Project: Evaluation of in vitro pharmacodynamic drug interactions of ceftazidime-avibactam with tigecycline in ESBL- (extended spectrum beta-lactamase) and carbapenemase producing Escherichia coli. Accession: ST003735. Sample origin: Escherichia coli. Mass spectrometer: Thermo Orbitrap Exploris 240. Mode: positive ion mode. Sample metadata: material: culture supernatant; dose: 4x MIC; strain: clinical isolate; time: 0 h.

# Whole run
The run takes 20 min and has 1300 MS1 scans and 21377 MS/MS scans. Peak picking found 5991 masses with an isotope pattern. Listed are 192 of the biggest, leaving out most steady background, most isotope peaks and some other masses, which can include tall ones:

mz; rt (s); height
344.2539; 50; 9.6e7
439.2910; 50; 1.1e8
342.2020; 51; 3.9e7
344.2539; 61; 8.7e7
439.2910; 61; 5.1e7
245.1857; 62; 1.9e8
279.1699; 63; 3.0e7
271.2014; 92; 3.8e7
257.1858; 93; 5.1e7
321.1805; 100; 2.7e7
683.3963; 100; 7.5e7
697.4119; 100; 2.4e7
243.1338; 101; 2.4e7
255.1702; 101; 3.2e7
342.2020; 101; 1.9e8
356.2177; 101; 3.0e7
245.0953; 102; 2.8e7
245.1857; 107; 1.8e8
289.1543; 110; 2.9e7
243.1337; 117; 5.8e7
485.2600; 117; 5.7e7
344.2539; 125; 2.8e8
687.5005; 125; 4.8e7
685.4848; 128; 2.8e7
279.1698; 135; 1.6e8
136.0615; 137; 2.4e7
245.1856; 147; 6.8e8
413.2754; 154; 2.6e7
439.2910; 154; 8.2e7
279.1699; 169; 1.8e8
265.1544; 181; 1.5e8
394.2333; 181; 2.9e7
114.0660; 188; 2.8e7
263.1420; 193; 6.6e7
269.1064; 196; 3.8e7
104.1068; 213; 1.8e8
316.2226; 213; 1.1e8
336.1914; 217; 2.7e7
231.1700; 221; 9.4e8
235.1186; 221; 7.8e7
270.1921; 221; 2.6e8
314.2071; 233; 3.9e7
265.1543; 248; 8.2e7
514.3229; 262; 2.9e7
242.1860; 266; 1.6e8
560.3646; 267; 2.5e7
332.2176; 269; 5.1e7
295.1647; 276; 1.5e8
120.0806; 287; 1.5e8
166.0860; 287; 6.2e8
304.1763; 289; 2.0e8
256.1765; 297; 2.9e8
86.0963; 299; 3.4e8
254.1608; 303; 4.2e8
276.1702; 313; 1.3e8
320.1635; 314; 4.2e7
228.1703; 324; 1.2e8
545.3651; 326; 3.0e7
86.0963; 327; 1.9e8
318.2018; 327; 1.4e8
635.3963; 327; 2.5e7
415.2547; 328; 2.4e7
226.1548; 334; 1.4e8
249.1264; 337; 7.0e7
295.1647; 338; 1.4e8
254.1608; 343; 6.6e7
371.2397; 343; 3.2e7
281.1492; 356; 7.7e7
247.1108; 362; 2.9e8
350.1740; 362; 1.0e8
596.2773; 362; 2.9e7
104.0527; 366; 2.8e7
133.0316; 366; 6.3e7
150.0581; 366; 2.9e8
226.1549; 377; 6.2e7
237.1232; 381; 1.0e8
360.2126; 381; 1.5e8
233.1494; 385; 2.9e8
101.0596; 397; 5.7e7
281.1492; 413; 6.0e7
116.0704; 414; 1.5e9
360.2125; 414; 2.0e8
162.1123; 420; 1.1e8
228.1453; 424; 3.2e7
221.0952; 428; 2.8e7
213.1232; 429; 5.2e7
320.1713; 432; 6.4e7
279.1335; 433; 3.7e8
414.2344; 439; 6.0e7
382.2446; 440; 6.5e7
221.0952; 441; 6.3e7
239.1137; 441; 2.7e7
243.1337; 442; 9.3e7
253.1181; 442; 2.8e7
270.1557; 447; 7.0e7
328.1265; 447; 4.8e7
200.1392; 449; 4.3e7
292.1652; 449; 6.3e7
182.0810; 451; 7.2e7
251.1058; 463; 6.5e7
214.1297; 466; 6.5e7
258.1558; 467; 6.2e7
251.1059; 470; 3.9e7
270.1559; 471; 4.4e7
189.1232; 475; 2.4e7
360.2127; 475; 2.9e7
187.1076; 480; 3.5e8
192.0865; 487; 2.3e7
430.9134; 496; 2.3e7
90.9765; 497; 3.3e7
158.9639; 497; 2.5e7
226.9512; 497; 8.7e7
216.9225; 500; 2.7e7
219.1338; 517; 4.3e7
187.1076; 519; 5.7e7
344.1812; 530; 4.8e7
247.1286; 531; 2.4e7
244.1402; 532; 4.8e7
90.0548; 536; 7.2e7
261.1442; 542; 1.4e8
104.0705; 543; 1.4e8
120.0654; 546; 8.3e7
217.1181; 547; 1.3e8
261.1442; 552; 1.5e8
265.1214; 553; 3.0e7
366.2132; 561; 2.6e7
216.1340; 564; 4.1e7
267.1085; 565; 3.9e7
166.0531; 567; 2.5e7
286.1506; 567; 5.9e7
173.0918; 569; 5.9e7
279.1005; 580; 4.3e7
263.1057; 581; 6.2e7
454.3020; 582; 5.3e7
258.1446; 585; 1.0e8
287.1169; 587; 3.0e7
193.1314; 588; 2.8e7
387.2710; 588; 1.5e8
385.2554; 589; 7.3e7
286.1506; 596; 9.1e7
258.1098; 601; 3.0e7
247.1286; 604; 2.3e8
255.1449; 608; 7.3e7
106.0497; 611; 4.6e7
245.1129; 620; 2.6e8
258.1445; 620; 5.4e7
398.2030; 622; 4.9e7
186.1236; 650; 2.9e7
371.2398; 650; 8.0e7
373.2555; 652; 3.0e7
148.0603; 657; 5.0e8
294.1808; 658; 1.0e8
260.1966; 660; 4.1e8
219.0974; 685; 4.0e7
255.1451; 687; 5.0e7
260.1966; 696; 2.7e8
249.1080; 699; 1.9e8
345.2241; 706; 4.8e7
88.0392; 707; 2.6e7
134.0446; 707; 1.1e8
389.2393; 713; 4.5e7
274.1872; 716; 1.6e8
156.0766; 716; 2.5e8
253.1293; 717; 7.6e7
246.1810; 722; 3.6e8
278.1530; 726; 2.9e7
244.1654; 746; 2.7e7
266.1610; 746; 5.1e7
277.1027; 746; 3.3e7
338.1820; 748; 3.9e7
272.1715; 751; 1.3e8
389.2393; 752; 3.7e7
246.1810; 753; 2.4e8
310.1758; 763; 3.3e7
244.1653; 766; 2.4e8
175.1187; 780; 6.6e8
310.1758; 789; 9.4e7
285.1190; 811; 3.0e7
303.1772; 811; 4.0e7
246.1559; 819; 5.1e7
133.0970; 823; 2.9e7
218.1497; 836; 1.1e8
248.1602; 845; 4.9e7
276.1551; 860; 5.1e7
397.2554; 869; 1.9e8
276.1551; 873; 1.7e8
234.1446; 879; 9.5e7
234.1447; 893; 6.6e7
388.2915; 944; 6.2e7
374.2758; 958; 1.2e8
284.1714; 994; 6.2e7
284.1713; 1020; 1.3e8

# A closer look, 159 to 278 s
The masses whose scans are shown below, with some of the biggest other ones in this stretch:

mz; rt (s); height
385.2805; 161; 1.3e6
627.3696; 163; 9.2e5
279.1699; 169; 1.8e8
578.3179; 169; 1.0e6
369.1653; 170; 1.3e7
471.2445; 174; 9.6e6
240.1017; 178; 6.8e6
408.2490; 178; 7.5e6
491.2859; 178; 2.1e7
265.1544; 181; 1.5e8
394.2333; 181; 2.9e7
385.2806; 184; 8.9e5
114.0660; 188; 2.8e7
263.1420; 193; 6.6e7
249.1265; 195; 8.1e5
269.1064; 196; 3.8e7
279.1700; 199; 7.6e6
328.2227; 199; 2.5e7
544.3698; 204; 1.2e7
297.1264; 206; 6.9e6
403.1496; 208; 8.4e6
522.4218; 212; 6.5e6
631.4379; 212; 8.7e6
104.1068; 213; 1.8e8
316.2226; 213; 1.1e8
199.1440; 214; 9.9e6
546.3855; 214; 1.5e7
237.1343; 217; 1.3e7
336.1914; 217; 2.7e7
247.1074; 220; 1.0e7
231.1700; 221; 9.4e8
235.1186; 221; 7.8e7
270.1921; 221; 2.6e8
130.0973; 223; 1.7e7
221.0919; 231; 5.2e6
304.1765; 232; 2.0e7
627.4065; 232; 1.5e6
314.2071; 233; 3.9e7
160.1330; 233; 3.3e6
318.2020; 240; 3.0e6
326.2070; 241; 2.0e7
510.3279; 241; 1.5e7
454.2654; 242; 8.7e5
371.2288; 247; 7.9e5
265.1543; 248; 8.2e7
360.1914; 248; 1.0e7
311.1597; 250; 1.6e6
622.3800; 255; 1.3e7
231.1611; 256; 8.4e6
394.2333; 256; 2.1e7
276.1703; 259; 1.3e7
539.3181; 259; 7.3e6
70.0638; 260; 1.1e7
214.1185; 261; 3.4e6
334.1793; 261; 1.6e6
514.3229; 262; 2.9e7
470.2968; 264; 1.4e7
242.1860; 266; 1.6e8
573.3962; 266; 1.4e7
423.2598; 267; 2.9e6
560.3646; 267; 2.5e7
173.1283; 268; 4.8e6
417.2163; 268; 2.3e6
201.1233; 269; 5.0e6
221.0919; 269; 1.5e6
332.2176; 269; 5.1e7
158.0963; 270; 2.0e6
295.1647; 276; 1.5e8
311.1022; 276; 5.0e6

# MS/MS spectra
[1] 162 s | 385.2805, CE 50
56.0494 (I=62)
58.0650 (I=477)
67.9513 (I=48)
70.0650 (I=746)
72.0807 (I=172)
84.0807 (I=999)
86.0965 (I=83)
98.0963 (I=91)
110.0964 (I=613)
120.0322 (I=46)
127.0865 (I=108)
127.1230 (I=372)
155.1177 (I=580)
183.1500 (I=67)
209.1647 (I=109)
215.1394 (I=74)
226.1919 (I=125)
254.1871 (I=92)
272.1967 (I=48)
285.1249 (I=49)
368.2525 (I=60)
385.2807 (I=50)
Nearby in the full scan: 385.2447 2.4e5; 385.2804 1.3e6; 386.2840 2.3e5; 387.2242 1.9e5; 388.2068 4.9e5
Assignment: Tentative composition C19H37N4O4+. Estimated probability 0.53.
Annotated peaks: m/z 56.0494 C3H6N+ | m/z 58.0650 C3H8N+ | m/z 70.0650 C4H8N+ | m/z 72.0807 C4H10N+ | m/z 84.0807 C5H10N+ | m/z 86.0965 C5H12N+ | m/z 98.0963 C6H12N+ | m/z 110.0964 C7H12N+ | m/z 127.0865 C6H11N2O+ | m/z 127.1230 C7H15N2+ | m/z 155.1177 C8H15N2O+ | m/z 183.1500 C10H19N2O+ | m/z 209.1647 C12H21N2O+ | m/z 215.1394 C10H19N2O3+ | m/z 226.1919 C12H24N3O+ | m/z 272.1967 C13H26N3O3+ | m/z 385.2807 precursor

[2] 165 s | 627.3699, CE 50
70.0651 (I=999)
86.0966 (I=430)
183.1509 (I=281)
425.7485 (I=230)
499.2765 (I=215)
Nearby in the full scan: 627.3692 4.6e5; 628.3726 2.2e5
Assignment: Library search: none. No formula scored well. By mass alone: 86.0966 C5H12N+, 70.0651 C4H8N+. Possible markers: 86.0966 (leucine or isoleucine immonium), 70.0651 (proline immonium).

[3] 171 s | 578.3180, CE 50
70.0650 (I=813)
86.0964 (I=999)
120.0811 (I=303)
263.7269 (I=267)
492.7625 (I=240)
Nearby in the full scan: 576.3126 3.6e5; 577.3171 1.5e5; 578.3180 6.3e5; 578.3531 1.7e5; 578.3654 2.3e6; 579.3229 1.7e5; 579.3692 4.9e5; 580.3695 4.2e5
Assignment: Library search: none. No formula scored well. By mass alone: 120.0811 C8H10N+, 86.0964 C5H12N+, 70.0650 C4H8N+. Possible markers: 120.0811 (phenylalanine immonium), 86.0964 (leucine or isoleucine immonium), 70.0650 (proline immonium). The spectrum may be mixed.

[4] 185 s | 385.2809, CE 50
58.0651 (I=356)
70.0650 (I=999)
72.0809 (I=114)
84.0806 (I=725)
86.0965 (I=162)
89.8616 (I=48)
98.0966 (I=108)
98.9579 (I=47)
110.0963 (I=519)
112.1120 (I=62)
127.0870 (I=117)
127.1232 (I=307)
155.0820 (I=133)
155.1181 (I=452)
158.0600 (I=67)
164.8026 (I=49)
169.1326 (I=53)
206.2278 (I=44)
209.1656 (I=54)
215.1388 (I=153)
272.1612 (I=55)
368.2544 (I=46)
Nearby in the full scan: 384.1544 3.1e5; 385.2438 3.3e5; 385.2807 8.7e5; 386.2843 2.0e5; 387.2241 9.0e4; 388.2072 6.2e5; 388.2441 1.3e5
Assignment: Tentative composition C19H37N4O4+. Estimated probability 0.53.
Annotated peaks: m/z 58.0651 C3H8N+ | m/z 70.0650 C4H8N+ | m/z 72.0809 C4H10N+ | m/z 84.0806 C5H10N+ | m/z 86.0965 C5H12N+ | m/z 98.0966 C6H12N+ | m/z 110.0963 C7H12N+ | m/z 112.1120 C7H14N+ | m/z 127.0870 C6H11N2O+ | m/z 127.1232 C7H15N2+ | m/z 155.0820 C7H11N2O2+ | m/z 155.1181 C8H15N2O+ | m/z 158.0600 C10H8NO+ | m/z 169.1326 C9H17N2O+ | m/z 209.1656 C12H21N2O+ | m/z 215.1388 C10H19N2O3+ | m/z 272.1612 C12H22N3O4+ | m/z 368.2544 C19H34N3O4+

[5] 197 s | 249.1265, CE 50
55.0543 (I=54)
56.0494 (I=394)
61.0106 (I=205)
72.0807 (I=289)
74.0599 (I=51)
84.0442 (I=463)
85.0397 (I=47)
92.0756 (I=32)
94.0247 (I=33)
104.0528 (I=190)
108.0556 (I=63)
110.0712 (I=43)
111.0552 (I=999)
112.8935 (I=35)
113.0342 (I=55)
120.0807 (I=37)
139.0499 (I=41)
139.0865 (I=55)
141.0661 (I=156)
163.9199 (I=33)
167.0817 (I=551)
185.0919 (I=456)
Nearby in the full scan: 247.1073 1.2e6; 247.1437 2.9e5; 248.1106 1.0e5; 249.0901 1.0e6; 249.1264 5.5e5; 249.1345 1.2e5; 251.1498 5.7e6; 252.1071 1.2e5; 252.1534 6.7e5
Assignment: Likely formula C10H20N2O3S ([M+H]+, ion C10H21N2O3S+). Estimated probability 0.99.
Annotated peaks: m/z 55.0543 C4H7+ | m/z 56.0494 C3H6N+ | m/z 61.0106 C2H5S+ | m/z 72.0807 C4H10N+ | m/z 74.0599 C3H8NO+ | m/z 84.0442 C4H6NO+ | m/z 85.0397 C3H5N2O+ | m/z 104.0528 C4H10NS+ | m/z 111.0552 C5H7N2O+ | m/z 113.0342 C4H5N2O2+ | m/z 139.0865 C7H11N2O+ | m/z 141.0661 C6H9N2O2+ | m/z 167.0817 C8H11N2O2+ | m/z 185.0919 C8H13N2O3+

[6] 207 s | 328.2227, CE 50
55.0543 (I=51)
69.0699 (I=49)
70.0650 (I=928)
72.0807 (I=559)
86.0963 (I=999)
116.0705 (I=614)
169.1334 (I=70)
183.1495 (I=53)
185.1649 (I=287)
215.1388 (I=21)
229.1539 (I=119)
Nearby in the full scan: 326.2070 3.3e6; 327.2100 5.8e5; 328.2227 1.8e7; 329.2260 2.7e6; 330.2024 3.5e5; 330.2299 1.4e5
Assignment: Likely formula C16H29N3O4 ([M+H]+, ion C16H30N3O4+). Estimated probability 0.98. Likely class: Carboxylic acids and derivatives.
Annotated peaks: m/z 55.0543 C4H7+ | m/z 69.0699 C5H9+ | m/z 70.0650 C4H8N+ | m/z 72.0807 C4H10N+ | m/z 86.0963 C5H12N+ | m/z 116.0705 C5H10NO2+ | m/z 169.1334 C9H17N2O+ | m/z 183.1495 C10H19N2O+ | m/z 185.1649 C10H21N2O+ | m/z 229.1539 C11H21N2O3+
Candidates for C16H29N3O4 [M+H]+, with the chance of each: Ile-Val-Pro, CCC(C)C(N)C(=O)NC(C(=O)N1CCCC1C(=O)O)C(C)C 14% | Leu-Val-Pro, CC(C)CC(N)C(=O)NC(C(=O)N1CCCC1C(=O)O)C(C)C 6% | Val-Ile-Pro, CCC(C)C(NC(=O)C(N)C(C)C)C(=O)N1CCCC1C(=O)O 6% | something else 74%

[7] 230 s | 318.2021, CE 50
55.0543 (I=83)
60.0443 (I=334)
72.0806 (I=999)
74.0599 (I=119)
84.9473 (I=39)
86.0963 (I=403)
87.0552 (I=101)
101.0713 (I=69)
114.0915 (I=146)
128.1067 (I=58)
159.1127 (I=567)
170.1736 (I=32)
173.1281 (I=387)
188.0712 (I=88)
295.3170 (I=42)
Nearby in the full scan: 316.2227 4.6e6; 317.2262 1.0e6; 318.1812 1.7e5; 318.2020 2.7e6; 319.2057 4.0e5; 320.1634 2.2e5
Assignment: Likely formula C14H27N3O5 ([M+H]+, ion C14H28N3O5+). Estimated probability 1.00.
Annotated peaks: m/z 55.0543 C4H7+ | m/z 60.0443 C2H6NO+ | m/z 72.0806 C4H10N+ | m/z 74.0599 C3H8NO+ | m/z 86.0963 C5H12N+ | m/z 87.0552 C3H7N2O+ | m/z 101.0713 C4H9N2O+ | m/z 114.0915 C6H12NO+ | m/z 128.1067 C7H14NO+ | m/z 159.1127 C7H15N2O2+ | m/z 173.1281 C8H17N2O2+
Candidates for C14H27N3O5 [M+H]+, with the chance of each: Ser-Val-Leu, CC(C)CC(NC(=O)C(NC(=O)C(N)CO)C(C)C)C(=O)O 12% | Ser-Leu-Val, CC(C)CC(NC(=O)C(N)CO)C(=O)NC(C(=O)O)C(C)C 6% | Ser-Val-Ile, CCC(C)C(NC(=O)C(NC(=O)C(N)CO)C(C)C)C(=O)O 4% | something else 78%

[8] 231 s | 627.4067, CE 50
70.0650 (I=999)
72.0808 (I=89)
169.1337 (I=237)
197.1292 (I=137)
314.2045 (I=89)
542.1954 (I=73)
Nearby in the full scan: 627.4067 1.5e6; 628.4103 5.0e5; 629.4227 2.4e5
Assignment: Ion formula C30H55N6O8+; adduct and structure open. Estimated probability 0.99.
Annotated peaks: m/z 70.0650 C4H8N+ | m/z 72.0808 C4H10N+ | m/z 169.1337 C9H17N2O+ | m/z 197.1292 C10H17N2O2+

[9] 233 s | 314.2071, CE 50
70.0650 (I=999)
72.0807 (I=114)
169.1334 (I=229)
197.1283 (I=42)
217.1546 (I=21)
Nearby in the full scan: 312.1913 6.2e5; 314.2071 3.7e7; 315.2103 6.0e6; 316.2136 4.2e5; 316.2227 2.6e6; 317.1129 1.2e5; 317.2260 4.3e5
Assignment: [M+H]+ of C15H27N3O4; a weak lead is Pro-Val-Val, CC(C)C(NC(=O)C(NC(=O)C1CCCN1)C(C)C)C(=O)O or something close to it. Estimated probability 0.67.
Annotated peaks: m/z 70.0650 C4H8N+ | m/z 72.0807 C4H10N+ | m/z 169.1334 C9H17N2O+ | m/z 197.1283 C10H17N2O2+

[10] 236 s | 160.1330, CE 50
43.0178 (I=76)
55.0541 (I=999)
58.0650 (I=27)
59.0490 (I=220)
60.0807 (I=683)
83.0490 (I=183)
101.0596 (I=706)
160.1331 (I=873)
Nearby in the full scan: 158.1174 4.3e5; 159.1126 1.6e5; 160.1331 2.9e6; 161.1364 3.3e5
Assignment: Ion formula C8H18NO2+; adduct and structure open. Estimated probability 1.00.
Annotated peaks: m/z 43.0178 C2H3O+ | m/z 55.0541 C4H7+ | m/z 59.0490 C3H7O+ | m/z 60.0807 C3H10N+ | m/z 83.0490 C5H7O+ | m/z 101.0596 C5H9O2+ | m/z 160.1331 precursor

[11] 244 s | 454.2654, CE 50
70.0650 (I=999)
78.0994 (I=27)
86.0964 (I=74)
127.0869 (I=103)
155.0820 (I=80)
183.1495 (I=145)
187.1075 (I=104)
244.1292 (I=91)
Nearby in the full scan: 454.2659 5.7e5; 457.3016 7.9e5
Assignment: Likely formula C21H35N5O6 ([M+H]+, ion C21H36N5O6+). Estimated probability 0.99. Likely class: Polypeptides.
Annotated peaks: m/z 70.0650 C4H8N+ | m/z 86.0964 C5H12N+ | m/z 127.0869 C6H11N2O+ | m/z 155.0820 C7H11N2O2+ | m/z 183.1495 C10H19N2O+ | m/z 187.1075 C8H15N2O3+ | m/z 244.1292 C10H18N3O4+

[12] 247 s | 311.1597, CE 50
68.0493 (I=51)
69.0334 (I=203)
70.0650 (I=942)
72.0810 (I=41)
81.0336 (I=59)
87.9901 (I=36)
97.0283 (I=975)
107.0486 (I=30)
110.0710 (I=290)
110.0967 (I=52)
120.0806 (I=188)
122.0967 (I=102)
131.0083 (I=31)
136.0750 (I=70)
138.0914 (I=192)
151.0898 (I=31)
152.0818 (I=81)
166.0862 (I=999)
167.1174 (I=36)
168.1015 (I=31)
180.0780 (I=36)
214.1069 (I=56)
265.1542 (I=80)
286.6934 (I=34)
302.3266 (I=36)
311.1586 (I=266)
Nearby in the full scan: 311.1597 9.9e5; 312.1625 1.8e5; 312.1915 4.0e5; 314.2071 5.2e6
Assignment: Ion formula C15H23N2O5+; adduct and structure open. Estimated probability 0.97.
Annotated peaks: m/z 68.0493 C4H6N+ | m/z 69.0334 C4H5O+ | m/z 70.0650 C4H8N+ | m/z 72.0810 C4H10N+ | m/z 81.0336 C5H5O+ | m/z 97.0283 C5H5O2+ | m/z 110.0967 C7H12N+ | m/z 120.0806 C8H10N+ | m/z 122.0967 C8H12N+ | m/z 136.0750 C8H10NO+ | m/z 138.0914 C8H12NO+ | m/z 166.0862 C9H12NO2+ | m/z 214.1069 C10H16NO4+ | m/z 265.1542 C14H21N2O3+ | m/z 311.1586 precursor

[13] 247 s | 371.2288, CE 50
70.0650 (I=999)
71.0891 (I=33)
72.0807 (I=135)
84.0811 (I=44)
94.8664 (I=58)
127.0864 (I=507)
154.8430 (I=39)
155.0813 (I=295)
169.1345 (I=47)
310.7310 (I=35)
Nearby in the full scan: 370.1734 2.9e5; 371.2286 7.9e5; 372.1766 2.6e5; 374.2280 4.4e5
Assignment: Likely formula C17H30N4O5 ([M+H]+, ion C17H31N4O5+). Estimated probability 0.98. Likely class: Polypeptides.
Annotated peaks: m/z 70.0650 C4H8N+ | m/z 72.0807 C4H10N+ | m/z 84.0811 C5H10N+ | m/z 127.0864 C6H11N2O+ | m/z 155.0813 C7H11N2O2+
Candidates for C17H30N4O5 [M+H]+, with the chance of each: CC(C)C(NC(=O)C(NC(=O)C1CCCN1C(=O)CN)C(C)C)C(=O)O (in silico) 22% | something else 78%

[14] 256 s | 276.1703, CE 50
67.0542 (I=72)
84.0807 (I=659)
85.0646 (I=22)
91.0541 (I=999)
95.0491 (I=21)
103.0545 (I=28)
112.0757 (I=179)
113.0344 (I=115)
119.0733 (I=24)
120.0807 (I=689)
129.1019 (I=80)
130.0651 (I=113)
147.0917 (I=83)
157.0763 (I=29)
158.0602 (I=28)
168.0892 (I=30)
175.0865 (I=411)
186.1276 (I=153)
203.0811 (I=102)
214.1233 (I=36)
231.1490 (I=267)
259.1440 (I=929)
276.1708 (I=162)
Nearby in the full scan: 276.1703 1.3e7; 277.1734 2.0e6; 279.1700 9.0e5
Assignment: Likely formula C15H21N3O2 ([M+H]+, ion C15H22N3O2+). Estimated probability 0.97. Likely class: Carboxylic acids and derivatives.
Annotated peaks: m/z 67.0542 C5H7+ | m/z 84.0807 C5H10N+ | m/z 91.0541 C7H7+ | m/z 112.0757 C6H10NO+ | m/z 113.0344 C4H5N2O2+ | m/z 120.0807 C8H10N+ | m/z 129.1019 C6H13N2O+ | m/z 130.0651 C9H8N+ | m/z 147.0917 C9H11N2+ | m/z 175.0865 C10H11N2O+ | m/z 186.1276 C13H16N+ | m/z 203.0811 C11H11N2O2+ | m/z 231.1490 C14H19N2O+ | m/z 259.1440 C15H19N2O2+ | m/z 276.1708 precursor
Candidates for C15H21N3O2 [M+H]+, with the chance of each: 3-(4-aminobutyl)-6-benzylpiperazine-2,5-dione, NCCCCC1NC(=O)C(Cc2ccccc2)NC1=O 17% | CC(C)(N)CC1NC(=O)C(Cc2ccccc2)NC1=O (in silico) 5% | something else 78%

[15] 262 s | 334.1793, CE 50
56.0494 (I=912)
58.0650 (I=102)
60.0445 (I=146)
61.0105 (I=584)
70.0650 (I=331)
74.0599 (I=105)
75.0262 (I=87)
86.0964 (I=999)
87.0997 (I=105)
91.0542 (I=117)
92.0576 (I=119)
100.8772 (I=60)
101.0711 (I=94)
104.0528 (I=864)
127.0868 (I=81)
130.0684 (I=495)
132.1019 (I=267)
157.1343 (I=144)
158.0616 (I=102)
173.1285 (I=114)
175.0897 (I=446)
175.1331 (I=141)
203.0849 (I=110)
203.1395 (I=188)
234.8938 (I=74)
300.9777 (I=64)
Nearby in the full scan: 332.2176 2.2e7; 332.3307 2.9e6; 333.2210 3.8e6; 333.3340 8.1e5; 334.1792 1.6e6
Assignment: Likely formula C14H27N3O4S ([M+H]+, ion C14H28N3O4S+). Estimated probability 0.99.
Annotated peaks: m/z 56.0494 C3H6N+ | m/z 58.0650 C3H8N+ | m/z 60.0445 C2H6NO+ | m/z 61.0105 C2H5S+ | m/z 70.0650 C4H8N+ | m/z 74.0599 C3H8NO+ | m/z 75.0262 C3H7S+ | m/z 86.0964 C5H12N+ | m/z 91.0542 C7H7+ | m/z 101.0711 C4H9N2O+ | m/z 104.0528 C4H10NS+ | m/z 127.0868 C6H11N2O+ | m/z 130.0684 C6H12NS+ | m/z 132.1019 C6H14NO2+ | m/z 157.1343 C8H17N2O+ | m/z 173.1285 C8H17N2O2+ | m/z 175.0897 C7H15N2OS+ | m/z 175.1331 C9H19O3+ | m/z 203.0849 C8H15N2O2S+ | m/z 203.1395 C9H19N2O3+

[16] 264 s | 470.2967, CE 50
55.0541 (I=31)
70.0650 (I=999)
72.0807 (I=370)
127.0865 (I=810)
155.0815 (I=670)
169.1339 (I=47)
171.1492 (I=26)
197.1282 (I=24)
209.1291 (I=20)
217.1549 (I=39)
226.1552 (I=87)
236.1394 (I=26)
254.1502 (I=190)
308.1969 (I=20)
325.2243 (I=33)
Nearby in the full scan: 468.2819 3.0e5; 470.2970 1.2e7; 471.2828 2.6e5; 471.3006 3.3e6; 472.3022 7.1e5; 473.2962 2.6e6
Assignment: Likely formula C22H39N5O6 ([M+H]+, ion C22H40N5O6+). Estimated probability 0.99.
Annotated peaks: m/z 70.0650 C4H8N+ | m/z 72.0807 C4H10N+ | m/z 127.0865 C6H11N2O+ | m/z 155.0815 C7H11N2O2+ | m/z 169.1339 C9H17N2O+ | m/z 226.1552 C11H20N3O2+ | m/z 254.1502 C12H20N3O3+
Candidates for C22H39N5O6 [M+H]+, with the chance of each: CC(C)C(NC(=O)C(NC(=O)C(NC(=O)C1CCCN1C(=O)CN)C(C)C)C(C)C)C(=O)O (in silico) 21% | something else 79%

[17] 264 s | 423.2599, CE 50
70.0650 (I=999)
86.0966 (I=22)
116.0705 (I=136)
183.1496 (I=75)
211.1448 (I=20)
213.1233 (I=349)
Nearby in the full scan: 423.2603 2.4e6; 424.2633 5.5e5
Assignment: Likely formula C21H34N4O5 ([M+H]+, ion C21H35N4O5+). Estimated probability 0.99.
Annotated peaks: m/z 70.0650 C4H8N+ | m/z 116.0705 C5H10NO2+ | m/z 183.1496 C10H19N2O+ | m/z 213.1233 C10H17N2O3+
Candidates for C21H34N4O5 [M+H]+, with the chance of each: CC(C)CC(NC(=O)C1CCCN1)C(=O)N1CCCC1C(=O)N1CCCC1C(=O)O (in silico) 7% | CCC(C)C(NC(=O)C1CCCN1)C(=O)N1CCCC1C(=O)N1CCCC1C(=O)O (in silico) 6% | something else 87%

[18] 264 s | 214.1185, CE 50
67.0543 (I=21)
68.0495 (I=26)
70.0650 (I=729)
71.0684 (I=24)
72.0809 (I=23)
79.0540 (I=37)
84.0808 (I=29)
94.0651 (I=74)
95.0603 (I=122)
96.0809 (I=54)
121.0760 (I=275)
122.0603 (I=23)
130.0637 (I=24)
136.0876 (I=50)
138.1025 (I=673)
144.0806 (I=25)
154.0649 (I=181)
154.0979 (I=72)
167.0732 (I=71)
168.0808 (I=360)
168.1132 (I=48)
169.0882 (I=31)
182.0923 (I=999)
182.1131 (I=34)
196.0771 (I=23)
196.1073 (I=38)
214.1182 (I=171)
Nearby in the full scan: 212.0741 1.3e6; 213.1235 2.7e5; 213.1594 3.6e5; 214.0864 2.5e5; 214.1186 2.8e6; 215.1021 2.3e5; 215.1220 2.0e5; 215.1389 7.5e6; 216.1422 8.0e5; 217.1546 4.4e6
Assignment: Likely formula C9H15N3O3 ([M+H]+, ion C9H16N3O3+). Estimated probability 0.87.
Annotated peaks: m/z 70.0650 C4H8N+ | m/z 94.0651 C6H8N+ | m/z 95.0603 C5H7N2+ | m/z 96.0809 C6H10N+ | m/z 121.0760 C7H9N2+ | m/z 136.0876 C7H10N3+ | m/z 138.1025 C7H12N3+ | m/z 154.0979 C7H12N3O+ | m/z 168.1132 C8H14N3O+ | m/z 182.0923 C8H12N3O2+ | m/z 214.1182 precursor

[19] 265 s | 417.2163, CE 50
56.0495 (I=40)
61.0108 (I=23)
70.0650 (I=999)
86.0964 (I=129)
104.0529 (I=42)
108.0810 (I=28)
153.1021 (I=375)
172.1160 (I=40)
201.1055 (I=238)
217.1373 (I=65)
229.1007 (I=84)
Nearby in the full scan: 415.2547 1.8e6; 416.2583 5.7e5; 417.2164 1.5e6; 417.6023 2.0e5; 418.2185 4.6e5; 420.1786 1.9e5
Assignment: Likely formula C18H32N4O5S ([M+H]+, ion C18H33N4O5S+). Estimated probability 0.99. Likely class: Polypeptides.
Annotated peaks: m/z 70.0650 C4H8N+ | m/z 86.0964 C5H12N+ | m/z 104.0529 C4H10NS+ | m/z 153.1021 C8H13N2O+ | m/z 201.1055 C9H17N2OS+ | m/z 217.1373 C10H21N2OS+

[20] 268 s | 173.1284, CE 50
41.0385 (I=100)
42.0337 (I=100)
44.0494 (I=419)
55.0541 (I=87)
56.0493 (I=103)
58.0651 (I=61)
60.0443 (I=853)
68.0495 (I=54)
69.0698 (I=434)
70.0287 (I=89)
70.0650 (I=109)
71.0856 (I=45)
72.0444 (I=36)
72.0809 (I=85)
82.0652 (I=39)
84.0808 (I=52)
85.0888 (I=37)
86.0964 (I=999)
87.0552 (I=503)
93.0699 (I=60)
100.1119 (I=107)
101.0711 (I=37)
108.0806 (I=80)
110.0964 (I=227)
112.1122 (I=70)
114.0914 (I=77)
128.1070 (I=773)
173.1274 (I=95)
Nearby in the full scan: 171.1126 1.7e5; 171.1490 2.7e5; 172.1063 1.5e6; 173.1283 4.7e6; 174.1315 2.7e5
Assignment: Ion formula C8H17N2O2+; adduct and structure open. Estimated probability 0.95.
Annotated peaks: m/z 41.0385 C3H5+ | m/z 42.0337 C2H4N+ | m/z 44.0494 C2H6N+ | m/z 55.0541 C4H7+ | m/z 56.0493 C3H6N+ | m/z 58.0651 C3H8N+ | m/z 60.0443 C2H6NO+ | m/z 68.0495 C4H6N+ | m/z 69.0698 C5H9+ | m/z 70.0287 C3H4NO+ | m/z 70.0650 C4H8N+ | m/z 71.0856 C5H11+ | m/z 72.0809 C4H10N+ | m/z 84.0808 C5H10N+ | m/z 86.0964 C5H12N+ | m/z 87.0552 C3H7N2O+ | m/z 93.0699 C7H9+ | m/z 100.1119 C6H14N+ | m/z 108.0806 C7H10N+ | m/z 110.0964 C7H12N+ | m/z 112.1122 C7H14N+ | m/z 114.0914 C6H12NO+ | m/z 128.1070 C7H14NO+ | m/z 173.1274 precursor

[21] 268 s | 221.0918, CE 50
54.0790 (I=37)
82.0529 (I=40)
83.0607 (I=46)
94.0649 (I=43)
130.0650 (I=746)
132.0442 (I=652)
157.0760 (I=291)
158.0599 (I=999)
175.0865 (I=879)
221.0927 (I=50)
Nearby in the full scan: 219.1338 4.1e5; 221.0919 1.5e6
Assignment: Likely formula C11H12N2O3 ([M+H]+, ion C11H13N2O3+). Estimated probability 0.95. Likely class: Indoles and derivatives.
Annotated peaks: m/z 83.0607 C4H7N2+ | m/z 94.0649 C6H8N+ | m/z 130.0650 C9H8N+ | m/z 132.0442 C8H6NO+ | m/z 157.0760 C10H9N2+ | m/z 158.0599 C10H8NO+ | m/z 175.0865 C10H11N2O+ | m/z 221.0927 precursor
Candidates for C11H12N2O3 [M+H]+, with the chance of each: Oxindolylalanine, NC(CC1C(=O)Nc2ccccc21)C(=O)O 49% | O=C(O)C1CC2c3ccccc3NOC2N1 4% | 2-(3-amino-2-oxo-3,4-dihydro-1H-quinolin-4-yl)acetic acid, NC1C(=O)Nc2ccccc2C1CC(=O)O 4% | O=C(O)C1CC2(O)c3ccccc3NC2N1 3% | something else 40%

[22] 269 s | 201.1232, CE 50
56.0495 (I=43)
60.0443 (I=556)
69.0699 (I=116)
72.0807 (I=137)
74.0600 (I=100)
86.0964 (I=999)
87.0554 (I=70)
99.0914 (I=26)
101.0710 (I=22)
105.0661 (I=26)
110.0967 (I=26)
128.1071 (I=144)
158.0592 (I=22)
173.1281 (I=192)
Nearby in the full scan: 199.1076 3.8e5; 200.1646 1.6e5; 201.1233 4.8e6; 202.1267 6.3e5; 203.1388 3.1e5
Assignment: Ion formula C9H17N2O3+; adduct and structure open. Estimated probability 1.00.
Annotated peaks: m/z 56.0495 C3H6N+ | m/z 60.0443 C2H6NO+ | m/z 69.0699 C5H9+ | m/z 72.0807 C4H10N+ | m/z 74.0600 C3H8NO+ | m/z 86.0964 C5H12N+ | m/z 87.0554 C3H7N2O+ | m/z 128.1071 C7H14NO+ | m/z 173.1281 C8H17N2O2+
Candidates for C9H16N2O3 [M+H]+, with the chance of each: Cyclo-(Ile-Ser), CCC(C)C1NC(=O)C(CO)NC1=O 15% | CC(C)CC1N=C(O)C(CO)N=C1O 14% | something else 71%

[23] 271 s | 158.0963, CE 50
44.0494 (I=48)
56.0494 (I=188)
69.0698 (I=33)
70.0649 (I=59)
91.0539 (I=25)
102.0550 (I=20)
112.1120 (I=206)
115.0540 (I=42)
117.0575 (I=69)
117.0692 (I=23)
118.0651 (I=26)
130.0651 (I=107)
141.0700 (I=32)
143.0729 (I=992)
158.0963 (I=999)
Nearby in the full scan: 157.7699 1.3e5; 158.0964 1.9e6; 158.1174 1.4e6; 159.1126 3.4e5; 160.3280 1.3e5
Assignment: Ion formula C11H12N+; adduct and structure open. Possibly formed in the source. Estimated probability 1.00.
Annotated peaks: m/z 44.0494 C2H6N+ | m/z 56.0494 C3H6N+ | m/z 70.0649 C4H8N+ | m/z 115.0540 C9H7+ | m/z 130.0651 C9H8N+ | m/z 143.0729 C10H9N+• | m/z 158.0963 precursor

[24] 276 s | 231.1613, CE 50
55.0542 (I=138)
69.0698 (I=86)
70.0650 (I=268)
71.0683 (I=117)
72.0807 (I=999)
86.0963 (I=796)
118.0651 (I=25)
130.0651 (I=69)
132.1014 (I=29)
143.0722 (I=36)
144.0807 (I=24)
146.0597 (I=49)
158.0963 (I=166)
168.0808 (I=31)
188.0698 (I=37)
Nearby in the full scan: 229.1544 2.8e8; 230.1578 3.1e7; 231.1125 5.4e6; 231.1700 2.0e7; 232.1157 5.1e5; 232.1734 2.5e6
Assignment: Tentative composition C13H19N4+. Estimated probability 0.76. The spectrum may be mixed.
Annotated peaks: m/z 55.0542 C4H7+ | m/z 69.0698 C5H9+ | m/z 70.0650 C4H8N+ | m/z 72.0807 C4H10N+ | m/z 86.0963 C5H12N+ | m/z 130.0651 C9H8N+ | m/z 158.0963 C11H12N+

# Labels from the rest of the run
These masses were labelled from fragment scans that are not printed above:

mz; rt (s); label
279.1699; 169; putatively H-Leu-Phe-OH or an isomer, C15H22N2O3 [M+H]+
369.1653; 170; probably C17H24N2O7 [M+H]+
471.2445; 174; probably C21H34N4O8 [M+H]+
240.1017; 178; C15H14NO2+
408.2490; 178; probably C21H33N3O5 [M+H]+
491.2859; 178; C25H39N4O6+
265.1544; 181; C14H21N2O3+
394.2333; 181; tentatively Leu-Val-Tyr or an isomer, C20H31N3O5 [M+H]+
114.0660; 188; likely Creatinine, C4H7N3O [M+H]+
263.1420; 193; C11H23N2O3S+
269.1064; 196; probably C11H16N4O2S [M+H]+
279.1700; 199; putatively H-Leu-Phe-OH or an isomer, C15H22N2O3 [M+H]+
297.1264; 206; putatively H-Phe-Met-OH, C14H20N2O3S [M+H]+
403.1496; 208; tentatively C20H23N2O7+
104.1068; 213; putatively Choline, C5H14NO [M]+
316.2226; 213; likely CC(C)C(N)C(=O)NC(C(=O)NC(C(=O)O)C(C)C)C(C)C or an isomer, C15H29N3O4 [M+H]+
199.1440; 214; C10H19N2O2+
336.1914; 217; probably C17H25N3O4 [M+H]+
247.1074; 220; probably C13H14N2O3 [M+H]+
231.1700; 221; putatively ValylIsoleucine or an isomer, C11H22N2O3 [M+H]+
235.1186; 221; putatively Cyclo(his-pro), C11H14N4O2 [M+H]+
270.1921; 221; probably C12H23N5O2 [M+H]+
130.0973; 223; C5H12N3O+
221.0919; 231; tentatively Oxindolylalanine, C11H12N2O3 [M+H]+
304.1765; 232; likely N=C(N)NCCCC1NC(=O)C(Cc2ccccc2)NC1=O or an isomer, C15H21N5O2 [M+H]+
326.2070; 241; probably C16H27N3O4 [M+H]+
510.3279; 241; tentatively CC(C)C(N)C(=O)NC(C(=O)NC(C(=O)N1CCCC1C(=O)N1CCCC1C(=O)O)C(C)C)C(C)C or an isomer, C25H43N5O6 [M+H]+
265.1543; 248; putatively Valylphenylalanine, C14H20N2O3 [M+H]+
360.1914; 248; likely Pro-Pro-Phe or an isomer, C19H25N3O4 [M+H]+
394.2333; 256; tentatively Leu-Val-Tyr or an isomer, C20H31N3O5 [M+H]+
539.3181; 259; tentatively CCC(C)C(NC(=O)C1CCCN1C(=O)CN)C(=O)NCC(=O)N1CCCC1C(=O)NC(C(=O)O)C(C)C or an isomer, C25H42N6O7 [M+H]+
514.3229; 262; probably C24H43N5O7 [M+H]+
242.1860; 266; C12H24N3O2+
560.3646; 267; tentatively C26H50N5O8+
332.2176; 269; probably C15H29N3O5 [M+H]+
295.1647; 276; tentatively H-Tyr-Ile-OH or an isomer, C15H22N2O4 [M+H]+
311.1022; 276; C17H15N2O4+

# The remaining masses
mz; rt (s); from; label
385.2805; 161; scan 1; tentatively C19H37N4O4+
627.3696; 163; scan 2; unknown
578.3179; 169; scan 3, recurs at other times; unknown (perhaps background, or a peak's tail)
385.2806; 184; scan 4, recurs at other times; tentatively C19H37N4O4+ (perhaps background, or a peak's tail)
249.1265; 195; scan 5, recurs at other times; probably C10H20N2O3S [M+H]+ (perhaps background, or a peak's tail)
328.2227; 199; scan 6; probably C16H29N3O4 [M+H]+
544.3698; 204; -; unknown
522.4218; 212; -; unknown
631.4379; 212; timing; probably [2M+H]+ of the molecule that gives 316.2226 (likely CC(C)C(N)C(=O)NC(C(=O)NC(C(=O)O)C(C)C)C(C)C or an isomer)
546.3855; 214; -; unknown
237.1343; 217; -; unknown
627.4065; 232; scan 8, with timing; probably [2M+H]+ of the molecule that gives 314.2071 (tentatively Pro-Val-Val or an isomer)
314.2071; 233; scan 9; tentatively Pro-Val-Val or an isomer, C15H27N3O4 [M+H]+
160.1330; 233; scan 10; C8H18NO2+
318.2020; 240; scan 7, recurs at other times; probably C14H27N3O5 [M+H]+ (perhaps background, or a peak's tail)
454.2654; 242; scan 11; probably C21H35N5O6 [M+H]+
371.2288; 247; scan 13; probably C17H30N4O5 [M+H]+
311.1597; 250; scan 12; C15H23N2O5+
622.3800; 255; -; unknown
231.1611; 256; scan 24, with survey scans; probably an isotope peak of 229.1543, and not the ion that its scan alone suggests
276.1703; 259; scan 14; probably C15H21N3O2 [M+H]+
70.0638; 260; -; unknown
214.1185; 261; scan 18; probably C9H15N3O3 [M+H]+
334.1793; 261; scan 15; probably C14H27N3O4S [M+H]+
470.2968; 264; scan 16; probably C22H39N5O6 [M+H]+
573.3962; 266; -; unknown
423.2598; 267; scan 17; probably C21H34N4O5 [M+H]+
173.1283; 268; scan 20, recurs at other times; C8H17N2O2+ (perhaps background, or a peak's tail)
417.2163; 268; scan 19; probably C18H32N4O5S [M+H]+
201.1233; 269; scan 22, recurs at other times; C9H17N2O3+ (perhaps background, or a peak's tail)
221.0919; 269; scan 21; probably C11H12N2O3 [M+H]+
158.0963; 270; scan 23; C11H12N+

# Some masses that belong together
- At 213 s, 2 masses probably come from one molecule, likely CC(C)C(N)C(=O)NC(C(=O)NC(C(=O)O)C(C)C)C(C)C or an isomer (C15H29N3O4): 316.2226 [M+H]+ and 631.4379 [2M+H]+.
- At 233 s, 2 masses probably come from one molecule, tentatively Pro-Val-Val or an isomer (C15H27N3O4): 314.2071 [M+H]+ and 627.4065 [2M+H]+.